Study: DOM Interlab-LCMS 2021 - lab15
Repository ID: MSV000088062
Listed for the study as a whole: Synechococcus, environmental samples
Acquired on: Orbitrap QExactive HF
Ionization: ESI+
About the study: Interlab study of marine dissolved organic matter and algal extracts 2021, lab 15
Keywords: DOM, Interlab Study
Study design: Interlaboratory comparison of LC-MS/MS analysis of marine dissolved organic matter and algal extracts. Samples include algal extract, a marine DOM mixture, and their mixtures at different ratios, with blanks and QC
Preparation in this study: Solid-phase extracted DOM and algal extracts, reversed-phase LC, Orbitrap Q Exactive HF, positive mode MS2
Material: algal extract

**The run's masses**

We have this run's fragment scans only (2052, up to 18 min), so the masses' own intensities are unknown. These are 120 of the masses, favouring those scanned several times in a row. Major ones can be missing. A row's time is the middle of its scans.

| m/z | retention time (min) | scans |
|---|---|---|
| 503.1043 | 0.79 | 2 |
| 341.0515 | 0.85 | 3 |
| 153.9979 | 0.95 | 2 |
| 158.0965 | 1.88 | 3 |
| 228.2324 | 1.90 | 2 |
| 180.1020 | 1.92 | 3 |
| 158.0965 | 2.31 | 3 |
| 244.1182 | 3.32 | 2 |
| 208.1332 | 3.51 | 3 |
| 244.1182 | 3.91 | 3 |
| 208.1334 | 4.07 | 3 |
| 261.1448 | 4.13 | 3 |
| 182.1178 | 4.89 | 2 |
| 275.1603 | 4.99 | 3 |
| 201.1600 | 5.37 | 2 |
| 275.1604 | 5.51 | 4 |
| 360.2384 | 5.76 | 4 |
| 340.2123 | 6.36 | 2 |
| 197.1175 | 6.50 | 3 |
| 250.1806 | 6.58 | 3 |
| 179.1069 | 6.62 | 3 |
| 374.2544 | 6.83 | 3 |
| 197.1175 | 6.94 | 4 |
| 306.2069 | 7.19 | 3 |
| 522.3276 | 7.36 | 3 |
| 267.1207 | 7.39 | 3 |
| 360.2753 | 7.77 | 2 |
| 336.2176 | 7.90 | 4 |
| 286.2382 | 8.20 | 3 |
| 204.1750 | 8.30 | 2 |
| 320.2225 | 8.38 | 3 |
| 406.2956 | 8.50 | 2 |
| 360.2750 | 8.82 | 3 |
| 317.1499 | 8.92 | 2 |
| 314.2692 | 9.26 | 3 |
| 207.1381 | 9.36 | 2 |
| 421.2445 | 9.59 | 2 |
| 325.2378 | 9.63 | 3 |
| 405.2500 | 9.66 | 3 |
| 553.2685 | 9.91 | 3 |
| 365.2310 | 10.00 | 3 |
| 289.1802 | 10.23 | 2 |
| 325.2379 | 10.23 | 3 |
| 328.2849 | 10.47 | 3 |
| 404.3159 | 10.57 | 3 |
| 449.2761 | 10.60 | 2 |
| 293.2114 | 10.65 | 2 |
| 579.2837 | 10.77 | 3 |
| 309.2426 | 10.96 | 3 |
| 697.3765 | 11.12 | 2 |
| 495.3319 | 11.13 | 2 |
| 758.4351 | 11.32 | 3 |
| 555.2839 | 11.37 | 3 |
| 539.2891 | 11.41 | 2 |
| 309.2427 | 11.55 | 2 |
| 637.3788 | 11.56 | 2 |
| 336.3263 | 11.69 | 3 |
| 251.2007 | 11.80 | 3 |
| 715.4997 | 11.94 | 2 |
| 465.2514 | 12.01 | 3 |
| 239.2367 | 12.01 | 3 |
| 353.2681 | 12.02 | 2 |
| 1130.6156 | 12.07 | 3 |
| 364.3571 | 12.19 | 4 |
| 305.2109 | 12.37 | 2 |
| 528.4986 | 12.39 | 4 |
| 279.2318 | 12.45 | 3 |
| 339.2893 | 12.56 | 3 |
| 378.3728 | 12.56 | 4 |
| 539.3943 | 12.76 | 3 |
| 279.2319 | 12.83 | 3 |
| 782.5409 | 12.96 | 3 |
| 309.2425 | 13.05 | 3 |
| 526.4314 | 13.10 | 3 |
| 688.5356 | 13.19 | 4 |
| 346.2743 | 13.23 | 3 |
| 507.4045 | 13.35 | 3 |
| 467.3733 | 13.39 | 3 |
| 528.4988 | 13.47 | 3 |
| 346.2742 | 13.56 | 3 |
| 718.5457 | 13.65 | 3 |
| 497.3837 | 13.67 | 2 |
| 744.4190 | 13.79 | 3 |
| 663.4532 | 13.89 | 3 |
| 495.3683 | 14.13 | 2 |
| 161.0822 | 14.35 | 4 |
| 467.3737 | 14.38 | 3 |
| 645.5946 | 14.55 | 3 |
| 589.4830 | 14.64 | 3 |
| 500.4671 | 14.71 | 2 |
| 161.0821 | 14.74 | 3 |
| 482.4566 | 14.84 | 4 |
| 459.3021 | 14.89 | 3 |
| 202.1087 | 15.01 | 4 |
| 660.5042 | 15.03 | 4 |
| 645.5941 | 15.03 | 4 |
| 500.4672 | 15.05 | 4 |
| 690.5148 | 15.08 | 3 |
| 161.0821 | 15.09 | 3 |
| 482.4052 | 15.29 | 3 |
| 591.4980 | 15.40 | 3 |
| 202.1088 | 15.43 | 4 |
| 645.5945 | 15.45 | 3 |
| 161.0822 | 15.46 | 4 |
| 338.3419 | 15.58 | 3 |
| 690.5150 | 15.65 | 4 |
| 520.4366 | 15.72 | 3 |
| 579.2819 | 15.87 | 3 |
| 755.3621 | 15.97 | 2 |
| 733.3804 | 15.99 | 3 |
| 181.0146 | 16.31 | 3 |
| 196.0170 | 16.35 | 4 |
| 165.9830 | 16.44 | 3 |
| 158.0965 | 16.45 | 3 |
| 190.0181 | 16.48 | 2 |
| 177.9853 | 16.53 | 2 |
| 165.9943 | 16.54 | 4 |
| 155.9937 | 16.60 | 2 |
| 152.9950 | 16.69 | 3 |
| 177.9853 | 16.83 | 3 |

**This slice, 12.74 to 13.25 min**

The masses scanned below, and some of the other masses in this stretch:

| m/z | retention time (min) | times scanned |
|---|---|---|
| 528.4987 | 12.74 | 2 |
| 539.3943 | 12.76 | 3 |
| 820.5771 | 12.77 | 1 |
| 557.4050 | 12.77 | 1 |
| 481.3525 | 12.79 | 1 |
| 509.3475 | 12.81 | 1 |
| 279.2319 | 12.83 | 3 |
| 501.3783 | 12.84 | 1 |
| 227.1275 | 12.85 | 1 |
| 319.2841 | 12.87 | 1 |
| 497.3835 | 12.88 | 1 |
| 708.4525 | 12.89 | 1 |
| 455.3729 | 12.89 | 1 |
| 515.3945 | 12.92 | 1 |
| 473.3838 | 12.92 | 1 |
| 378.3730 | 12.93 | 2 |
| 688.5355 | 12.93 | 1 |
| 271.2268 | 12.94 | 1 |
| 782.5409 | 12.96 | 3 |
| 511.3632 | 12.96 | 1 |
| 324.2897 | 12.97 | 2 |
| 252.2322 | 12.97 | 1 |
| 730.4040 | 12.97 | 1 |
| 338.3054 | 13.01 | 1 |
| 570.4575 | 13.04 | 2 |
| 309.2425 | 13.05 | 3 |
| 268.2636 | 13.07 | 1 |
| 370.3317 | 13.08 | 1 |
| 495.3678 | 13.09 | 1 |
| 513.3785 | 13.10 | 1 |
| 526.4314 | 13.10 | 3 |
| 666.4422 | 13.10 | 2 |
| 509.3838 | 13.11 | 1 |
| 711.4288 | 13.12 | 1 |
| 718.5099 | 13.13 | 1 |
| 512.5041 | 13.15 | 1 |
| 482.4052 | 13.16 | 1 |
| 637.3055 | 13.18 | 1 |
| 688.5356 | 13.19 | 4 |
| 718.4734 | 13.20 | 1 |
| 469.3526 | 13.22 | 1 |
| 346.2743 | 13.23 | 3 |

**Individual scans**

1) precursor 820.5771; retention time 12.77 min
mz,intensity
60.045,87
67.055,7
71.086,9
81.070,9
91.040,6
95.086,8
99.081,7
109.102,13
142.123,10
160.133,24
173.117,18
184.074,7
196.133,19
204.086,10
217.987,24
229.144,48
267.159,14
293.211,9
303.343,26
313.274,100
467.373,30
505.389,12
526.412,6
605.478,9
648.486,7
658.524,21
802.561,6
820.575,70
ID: Losses from the precursor: C6H10O5 to 658.524. Low-mass fragments fit 109.102 C8H13+, 99.081 C6H11O+, 95.086 C7H11+, 91.040 C3H7O3+, 81.070 C6H9+, 71.086 C5H11+, 67.055 C5H7+, 60.045 C2H6NO+. No confident formula. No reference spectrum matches.

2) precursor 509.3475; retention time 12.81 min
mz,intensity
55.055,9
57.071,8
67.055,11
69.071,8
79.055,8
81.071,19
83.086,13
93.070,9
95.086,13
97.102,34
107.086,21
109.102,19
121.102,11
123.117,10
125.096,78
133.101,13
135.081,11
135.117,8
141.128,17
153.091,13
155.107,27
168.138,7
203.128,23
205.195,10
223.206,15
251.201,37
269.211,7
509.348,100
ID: Best ion formula, uncertain: C29H49O7+.
Assigned peaks:
509.348 C29H49O7+ (precursor)
269.211 C16H29O3+
251.201 C16H27O2+
223.206 C15H27O+
205.195 C15H25+
203.128 C10H19O4+
155.107 C9H15O2+
153.091 C9H13O2+
141.128 C9H17O+
135.117 C10H15+
135.081 C9H11O+
133.101 C10H13+
125.096 C8H13O+
123.117 C9H15+
121.102 C9H13+
109.102 C8H13+
107.086 C8H11+
97.102 C7H13+
95.086 C7H11+
93.070 C7H9+
83.086 C6H11+
81.071 C6H9+
79.055 C6H7+
69.071 C5H9+
67.055 C5H7+
57.071 C4H9+
55.055 C4H7+

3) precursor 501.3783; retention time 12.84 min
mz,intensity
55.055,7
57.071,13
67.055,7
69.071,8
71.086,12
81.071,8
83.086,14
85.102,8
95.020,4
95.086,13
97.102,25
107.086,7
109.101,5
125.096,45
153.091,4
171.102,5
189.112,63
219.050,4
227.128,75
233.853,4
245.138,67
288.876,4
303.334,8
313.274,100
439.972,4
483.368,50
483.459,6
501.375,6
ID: Best ion formula, uncertain: C28H53O7+.
Assigned peaks:
501.375 C28H53O7+ (precursor)
483.368 C28H51O6+ loss of H2O
313.274 C19H37O3+
245.138 C12H21O5+
227.128 C12H19O4+
189.112 C9H17O4+
171.102 C9H15O3+
153.091 C9H13O2+
125.096 C8H13O+
109.101 C8H13+
107.086 C8H11+
97.102 C7H13+
95.086 C7H11+
85.102 C6H13+
83.086 C6H11+
81.071 C6H9+
71.086 C5H11+
69.071 C5H9+
67.055 C5H7+
57.071 C4H9+
55.055 C4H7+

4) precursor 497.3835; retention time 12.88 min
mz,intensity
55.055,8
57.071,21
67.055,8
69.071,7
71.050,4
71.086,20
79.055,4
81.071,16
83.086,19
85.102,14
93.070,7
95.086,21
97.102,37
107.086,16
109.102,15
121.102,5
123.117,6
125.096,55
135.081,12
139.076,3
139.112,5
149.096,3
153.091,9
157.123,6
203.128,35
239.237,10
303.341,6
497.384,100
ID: Best ion formula, uncertain: C29H53O6+.
Assigned peaks:
497.384 C29H53O6+ (precursor)
239.237 C16H31O+
203.128 C10H19O4+
157.123 C9H17O2+
153.091 C9H13O2+
149.096 C10H13O+
139.112 C9H15O+
139.076 C8H11O2+
135.081 C9H11O+
125.096 C8H13O+
123.117 C9H15+
121.102 C9H13+
109.102 C8H13+
107.086 C8H11+
97.102 C7H13+
95.086 C7H11+
93.070 C7H9+
85.102 C6H13+
83.086 C6H11+
81.071 C6H9+
79.055 C6H7+
71.086 C5H11+
71.050 C4H7O+
69.071 C5H9+
67.055 C5H7+
57.071 C4H9+
55.055 C4H7+

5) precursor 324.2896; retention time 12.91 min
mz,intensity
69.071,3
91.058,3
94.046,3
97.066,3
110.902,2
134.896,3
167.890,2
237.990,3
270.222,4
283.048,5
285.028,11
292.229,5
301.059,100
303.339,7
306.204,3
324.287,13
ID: Best ion formula, uncertain: C20H38NO2+. Much of the strong signal is not assigned to this ion.

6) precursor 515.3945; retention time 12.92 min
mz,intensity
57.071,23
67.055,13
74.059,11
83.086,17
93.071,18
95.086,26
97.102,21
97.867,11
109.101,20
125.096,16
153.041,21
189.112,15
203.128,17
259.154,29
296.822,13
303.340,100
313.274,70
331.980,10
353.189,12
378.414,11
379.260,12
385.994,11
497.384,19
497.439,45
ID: Best ion formula, uncertain: C29H55O7+.
Assigned peaks:
497.384 C29H53O6+ loss of H2O
313.274 C19H37O3+
259.154 C13H23O5+
203.128 C10H19O4+
189.112 C9H17O4+
153.041 C4H9O6+
125.096 C8H13O+
109.101 C8H13+
97.102 C7H13+
95.086 C7H11+
93.071 C7H9+
83.086 C6H11+
67.055 C5H7+
57.071 C4H9+

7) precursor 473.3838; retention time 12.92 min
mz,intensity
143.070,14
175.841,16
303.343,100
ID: Best ion formula, uncertain: C27H53O6+. This ion alone may not settle the call.

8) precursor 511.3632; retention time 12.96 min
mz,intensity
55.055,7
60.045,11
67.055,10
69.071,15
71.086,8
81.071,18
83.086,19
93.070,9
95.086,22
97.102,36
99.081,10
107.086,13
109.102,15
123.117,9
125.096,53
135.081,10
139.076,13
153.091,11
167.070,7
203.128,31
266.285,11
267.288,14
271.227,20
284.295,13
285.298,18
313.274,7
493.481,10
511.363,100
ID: Low-mass fragments fit 135.081 C9H11O+, 125.096 C8H13O+, 123.117 C9H15+, 109.102 C8H13+, 107.086 C8H11+, 99.081 C6H11O+, 97.102 C7H13+, 95.086 C7H11+, 93.070 C7H9+, 83.086 C6H11+, 81.071 C6H9+, 71.086 C5H11+, 69.071 C5H9+, 67.055 C5H7+, 60.045 C2H6NO+, 55.055 C4H7+. No confident formula. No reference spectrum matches.

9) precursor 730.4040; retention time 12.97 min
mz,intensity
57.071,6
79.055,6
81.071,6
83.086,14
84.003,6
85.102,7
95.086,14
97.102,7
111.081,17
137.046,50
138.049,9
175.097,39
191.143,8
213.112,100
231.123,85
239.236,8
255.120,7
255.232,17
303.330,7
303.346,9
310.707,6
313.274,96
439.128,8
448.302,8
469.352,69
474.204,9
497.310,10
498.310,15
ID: A weak lead: SQDG 24:1;O2, C33H60O14S, [M+NH4]+.
Assigned peaks:
498.310 C23H48NO8S+
313.274 C19H37O3+
255.232 C16H31O2+
231.123 C11H19O5+
213.112 C11H17O4+
175.097 C8H15O4+
111.081 C7H11O+
97.102 C7H13+
95.086 C7H11+
85.102 C6H13+
83.086 C6H11+
81.071 C6H9+
79.055 C6H7+
57.071 C4H9+

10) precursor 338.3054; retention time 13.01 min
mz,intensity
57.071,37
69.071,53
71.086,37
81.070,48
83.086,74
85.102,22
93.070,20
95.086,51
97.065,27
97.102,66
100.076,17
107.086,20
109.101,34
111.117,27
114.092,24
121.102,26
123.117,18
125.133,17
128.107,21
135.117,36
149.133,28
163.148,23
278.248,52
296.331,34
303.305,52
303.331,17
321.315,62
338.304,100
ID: Ion C21H40NO2+, likely [M+H]+ of C21H39NO2; structure open.
Assigned peaks:
338.304 C21H40NO2+ (precursor)
278.248 C18H32NO+ loss of C3H8O
163.148 C12H19+
149.133 C11H17+
135.117 C10H15+
128.107 C7H14NO+
125.133 C9H17+
123.117 C9H15+
121.102 C9H13+
114.092 C6H12NO+
111.117 C8H15+
109.101 C8H13+
107.086 C8H11+
100.076 C5H10NO+
97.102 C7H13+
97.065 C6H9O+
95.086 C7H11+
93.070 C7H9+
85.102 C6H13+
83.086 C6H11+
81.070 C6H9+
71.086 C5H11+
69.071 C5H9+
57.071 C4H9+

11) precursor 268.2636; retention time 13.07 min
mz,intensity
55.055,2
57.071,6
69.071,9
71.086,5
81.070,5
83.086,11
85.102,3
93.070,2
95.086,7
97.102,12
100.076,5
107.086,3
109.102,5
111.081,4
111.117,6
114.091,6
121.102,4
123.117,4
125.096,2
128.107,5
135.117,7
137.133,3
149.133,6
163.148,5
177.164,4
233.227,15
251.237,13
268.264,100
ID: Ion formula C17H34NO+; adduct and structure open. Possibly formed in the source.
Assigned peaks:
268.264 C17H34NO+ (precursor)
251.237 C17H31O+ loss of NH3
233.227 C17H29+ loss of H2O + NH3
137.133 C10H17+
135.117 C10H15+
128.107 C7H14NO+
125.096 C8H13O+
123.117 C9H15+
121.102 C9H13+
114.091 C6H12NO+
111.117 C8H15+
111.081 C7H11O+
109.102 C8H13+
107.086 C8H11+
100.076 C5H10NO+
97.102 C7H13+
95.086 C7H11+
93.070 C7H9+
85.102 C6H13+
83.086 C6H11+
81.070 C6H9+
71.086 C5H11+
69.071 C5H9+
57.071 C4H9+
55.055 C4H7+

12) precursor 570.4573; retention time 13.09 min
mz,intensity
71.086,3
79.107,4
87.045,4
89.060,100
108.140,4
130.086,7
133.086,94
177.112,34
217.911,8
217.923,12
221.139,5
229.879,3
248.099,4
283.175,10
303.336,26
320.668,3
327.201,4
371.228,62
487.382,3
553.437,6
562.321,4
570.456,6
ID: Ion C29H64NO9+, likely [M+NH4]+ of C29H60O9; structure open. Likely class: Organooxygen compounds.
Chance of each structure for C29H60O9 [M+NH4]+:
26% CCCCCCCCCCCC(C)OCCOCCOCCOCCOCCOCCOCCOCCO
14% CCCCCCCCCCCCCOCCOCCOCCOCCOCCOCCOCCOCCO
4% CCCCCCCCCCC(CC)OCCOCCOCCOCCOCCOCCOCCOCCO (in silico)
3% CCCCCCC(CCCCCC)OCCOCCOCCOCCOCCOCCOCCOCCO (in silico)
53% other
Assigned peaks:
570.456 C29H64NO9+ (precursor)
371.228 C16H35O9+
221.139 C10H21O5+
177.112 C8H17O4+
133.086 C6H13O3+
89.060 C4H9O2+
87.045 C4H7O2+

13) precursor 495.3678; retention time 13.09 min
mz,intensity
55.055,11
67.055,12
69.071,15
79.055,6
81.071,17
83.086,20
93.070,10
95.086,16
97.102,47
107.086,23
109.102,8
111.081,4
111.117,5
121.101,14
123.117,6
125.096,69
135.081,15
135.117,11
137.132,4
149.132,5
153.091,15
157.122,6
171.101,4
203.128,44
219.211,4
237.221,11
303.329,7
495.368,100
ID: Best ion formula, uncertain: C29H51O6+.
Assigned peaks:
495.368 C29H51O6+ (precursor)
237.221 C16H29O+
219.211 C16H27+
203.128 C10H19O4+
171.101 C9H15O3+
157.122 C9H17O2+
153.091 C9H13O2+
149.132 C11H17+
137.132 C10H17+
135.117 C10H15+
135.081 C9H11O+
125.096 C8H13O+
123.117 C9H15+
121.101 C9H13+
111.117 C8H15+
111.081 C7H11O+
109.102 C8H13+
107.086 C8H11+
97.102 C7H13+
95.086 C7H11+
93.070 C7H9+
83.086 C6H11+
81.071 C6H9+
79.055 C6H7+
69.071 C5H9+
67.055 C5H7+
55.055 C4H7+

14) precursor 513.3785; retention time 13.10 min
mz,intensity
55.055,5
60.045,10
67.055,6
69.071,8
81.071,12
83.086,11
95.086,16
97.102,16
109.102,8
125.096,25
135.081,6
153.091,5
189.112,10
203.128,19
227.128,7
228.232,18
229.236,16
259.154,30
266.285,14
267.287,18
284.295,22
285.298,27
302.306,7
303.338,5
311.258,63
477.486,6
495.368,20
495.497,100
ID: Low-mass fragments fit 135.081 C9H11O+, 125.096 C8H13O+, 109.102 C8H13+, 97.102 C7H13+, 95.086 C7H11+, 83.086 C6H11+, 81.071 C6H9+, 69.071 C5H9+, 67.055 C5H7+, 60.045 C2H6NO+. No confident formula. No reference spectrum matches.

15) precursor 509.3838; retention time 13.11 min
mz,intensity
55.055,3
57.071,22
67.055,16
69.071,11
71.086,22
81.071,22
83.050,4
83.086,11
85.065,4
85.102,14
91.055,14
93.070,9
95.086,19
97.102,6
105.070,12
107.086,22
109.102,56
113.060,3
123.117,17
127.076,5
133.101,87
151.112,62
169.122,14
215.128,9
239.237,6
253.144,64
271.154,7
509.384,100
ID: Ion formula C30H53O6+; adduct and structure open.
Assigned peaks:
509.384 C30H53O6+ (precursor)
271.154 C14H23O5+
253.144 C14H21O4+
239.237 C16H31O+
215.128 C11H19O4+
169.122 C10H17O2+
151.112 C10H15O+
133.101 C10H13+
127.076 C7H11O2+
123.117 C9H15+
109.102 C8H13+
107.086 C8H11+
105.070 C8H9+
97.102 C7H13+
95.086 C7H11+
93.070 C7H9+
91.055 C7H7+
85.102 C6H13+
85.065 C5H9O+
83.086 C6H11+
83.050 C5H7O+
81.071 C6H9+
71.086 C5H11+
69.071 C5H9+
67.055 C5H7+
57.071 C4H9+

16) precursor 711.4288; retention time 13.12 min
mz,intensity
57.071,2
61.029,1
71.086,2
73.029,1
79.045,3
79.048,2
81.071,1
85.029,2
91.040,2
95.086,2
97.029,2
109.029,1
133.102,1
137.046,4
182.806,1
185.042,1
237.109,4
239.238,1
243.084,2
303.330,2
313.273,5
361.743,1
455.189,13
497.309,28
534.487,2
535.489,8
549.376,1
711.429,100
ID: Best ion formula, uncertain: C36H64NaO12+. This ion alone may not settle the call.
Assigned peaks:
711.429 C36H64NaO12+ (precursor)
549.376 C30H54NaO7+
497.309 C25H46NaO8+
455.189 C20H32NaO10+
243.084 C9H16NaO6+
109.029 C6H5O2+
97.029 C5H5O2+
95.086 C7H11+
91.040 C3H7O3+
85.029 C4H5O2+
81.071 C6H9+
73.029 C3H5O2+
71.086 C5H11+
57.071 C4H9+

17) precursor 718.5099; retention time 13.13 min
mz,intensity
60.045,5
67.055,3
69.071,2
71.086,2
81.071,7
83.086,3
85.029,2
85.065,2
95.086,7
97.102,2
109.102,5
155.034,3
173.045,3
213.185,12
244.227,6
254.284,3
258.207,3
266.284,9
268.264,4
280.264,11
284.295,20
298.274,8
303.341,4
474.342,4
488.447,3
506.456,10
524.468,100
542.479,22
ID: Ion C38H72NO11+, likely [M+H]+ of C38H71NO11; structure open.
Chance of each structure for C38H71NO11 [M+H]+:
12% CCCCCCCCCC=CCCCC(O)C(O)C(COC1OC(C(=O)O)C(O)C(O)C1O)NC(=O)C(O)CCCCCCCCCCCC (in silico)
88% other
Assigned peaks:
542.479 C32H64NO5+
524.468 C32H62NO4+
298.274 C18H36NO2+
284.295 C18H38NO+
280.264 C18H34NO+
266.284 C18H36N+
244.227 C14H30NO2+
213.185 C13H25O2+
109.102 C8H13+
95.086 C7H11+
81.071 C6H9+
60.045 C2H6NO+

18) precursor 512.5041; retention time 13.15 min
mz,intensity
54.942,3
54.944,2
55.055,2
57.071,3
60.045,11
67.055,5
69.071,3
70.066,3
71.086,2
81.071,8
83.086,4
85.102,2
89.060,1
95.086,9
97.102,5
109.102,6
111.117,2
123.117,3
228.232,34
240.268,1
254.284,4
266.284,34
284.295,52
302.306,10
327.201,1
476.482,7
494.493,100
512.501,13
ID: Ion formula C32H66NO3+; adduct and structure open. Likely class: Sphingolipids. Possibly formed in the source.
Assigned peaks:
512.501 C32H66NO3+ (precursor)
494.493 C32H64NO2+ loss of H2O
476.482 C32H62NO+ loss of 2 H2O
302.306 C18H40NO2+
284.295 C18H38NO+
266.284 C18H36N+
228.232 C14H30NO+
109.102 C8H13+
97.102 C7H13+
95.086 C7H11+
83.086 C6H11+
81.071 C6H9+
67.055 C5H7+
60.045 C2H6NO+

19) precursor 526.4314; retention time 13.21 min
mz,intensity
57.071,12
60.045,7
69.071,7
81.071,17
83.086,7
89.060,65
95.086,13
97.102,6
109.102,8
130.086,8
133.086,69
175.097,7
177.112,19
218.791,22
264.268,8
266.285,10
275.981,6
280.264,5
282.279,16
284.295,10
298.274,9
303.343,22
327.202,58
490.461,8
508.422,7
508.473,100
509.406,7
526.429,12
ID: Ion C27H60NO8+, likely [M+NH4]+ of C27H56O8; structure open. Likely class: Organooxygen compounds. This scan alone may not settle the call.
Chance of each structure for C27H56O8 [M+NH4]+:
17% CCCCCCCCCCCCCOCCOCCOCCOCCOCCOCCOCCO
9% CCCCCCCCCCCC(C)OCCOCCOCCOCCOCCOCCOCCO (in silico)
74% other
Assigned peaks:
526.429 C27H60NO8+ (precursor)
509.406 C27H57O8+ loss of NH3
508.422 C27H58NO7+ loss of H2O
327.202 C14H31O8+
284.295 C18H38NO+
280.264 C18H34NO+
266.285 C18H36N+
175.097 C8H15O4+
109.102 C8H13+
97.102 C7H13+
95.086 C7H11+
83.086 C6H11+
81.071 C6H9+
69.071 C5H9+
57.071 C4H9+

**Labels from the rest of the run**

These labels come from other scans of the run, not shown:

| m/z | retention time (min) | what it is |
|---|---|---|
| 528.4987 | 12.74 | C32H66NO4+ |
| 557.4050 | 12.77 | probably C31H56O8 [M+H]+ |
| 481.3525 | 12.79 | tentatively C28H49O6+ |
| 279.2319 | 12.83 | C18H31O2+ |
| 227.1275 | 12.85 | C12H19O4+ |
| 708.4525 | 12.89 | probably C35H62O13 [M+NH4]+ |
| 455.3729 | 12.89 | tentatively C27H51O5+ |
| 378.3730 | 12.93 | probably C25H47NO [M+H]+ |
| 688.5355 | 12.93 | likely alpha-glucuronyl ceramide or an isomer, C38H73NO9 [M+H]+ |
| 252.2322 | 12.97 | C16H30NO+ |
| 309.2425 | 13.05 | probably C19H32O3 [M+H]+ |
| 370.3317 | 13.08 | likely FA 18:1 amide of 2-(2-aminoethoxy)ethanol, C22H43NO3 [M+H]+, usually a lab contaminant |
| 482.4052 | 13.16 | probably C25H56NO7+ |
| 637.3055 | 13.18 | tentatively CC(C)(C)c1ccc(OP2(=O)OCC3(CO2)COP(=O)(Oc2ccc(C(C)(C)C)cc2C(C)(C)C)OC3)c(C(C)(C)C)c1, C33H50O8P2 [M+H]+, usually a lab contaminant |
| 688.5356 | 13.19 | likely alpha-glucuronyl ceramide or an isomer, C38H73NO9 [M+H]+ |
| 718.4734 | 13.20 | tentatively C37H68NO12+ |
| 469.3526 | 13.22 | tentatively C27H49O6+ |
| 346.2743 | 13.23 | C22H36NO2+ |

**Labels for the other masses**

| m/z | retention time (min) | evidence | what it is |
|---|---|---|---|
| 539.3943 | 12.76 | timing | probably [M+H-H2O]+ of the molecule that gives 557.4050 (C31H56O8) |
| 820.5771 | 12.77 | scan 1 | unlabelled |
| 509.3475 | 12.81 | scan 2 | tentatively C29H49O7+ |
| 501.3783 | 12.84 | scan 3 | tentatively C28H53O7+ |
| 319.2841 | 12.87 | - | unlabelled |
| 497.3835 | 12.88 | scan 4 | tentatively C29H53O6+ |
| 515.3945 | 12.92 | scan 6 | tentatively C29H55O7+ |
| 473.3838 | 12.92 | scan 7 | tentatively C27H53O6+ |
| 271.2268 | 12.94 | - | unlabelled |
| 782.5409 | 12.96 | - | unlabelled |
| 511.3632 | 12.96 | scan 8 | unlabelled |
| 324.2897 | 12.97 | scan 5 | tentatively C20H38NO2+ (the spectrum may be mixed) |
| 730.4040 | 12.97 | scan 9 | tentatively SQDG 24:1;O2, C33H60O14S [M+NH4]+ |
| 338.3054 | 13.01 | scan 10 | probably C21H39NO2 [M+H]+ |
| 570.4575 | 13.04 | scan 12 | probably C29H60O9 [M+NH4]+ |
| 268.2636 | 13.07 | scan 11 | C17H34NO+ |
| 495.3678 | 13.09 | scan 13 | tentatively C29H51O6+ |
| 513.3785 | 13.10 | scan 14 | unlabelled |
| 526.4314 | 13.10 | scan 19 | probably C27H56O8 [M+NH4]+ |
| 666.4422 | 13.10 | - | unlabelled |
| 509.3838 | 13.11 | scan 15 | C30H53O6+ |
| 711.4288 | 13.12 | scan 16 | tentatively C36H64NaO12+ |
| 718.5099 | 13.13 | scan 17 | probably C38H71NO11 [M+H]+ |
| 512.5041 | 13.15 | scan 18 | C32H66NO3+ |

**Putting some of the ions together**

- At 12.77 min, 2 masses probably come from one molecule, C31H56O8: 557.4050 [M+H]+ and 539.3943 [M+H-H2O]+.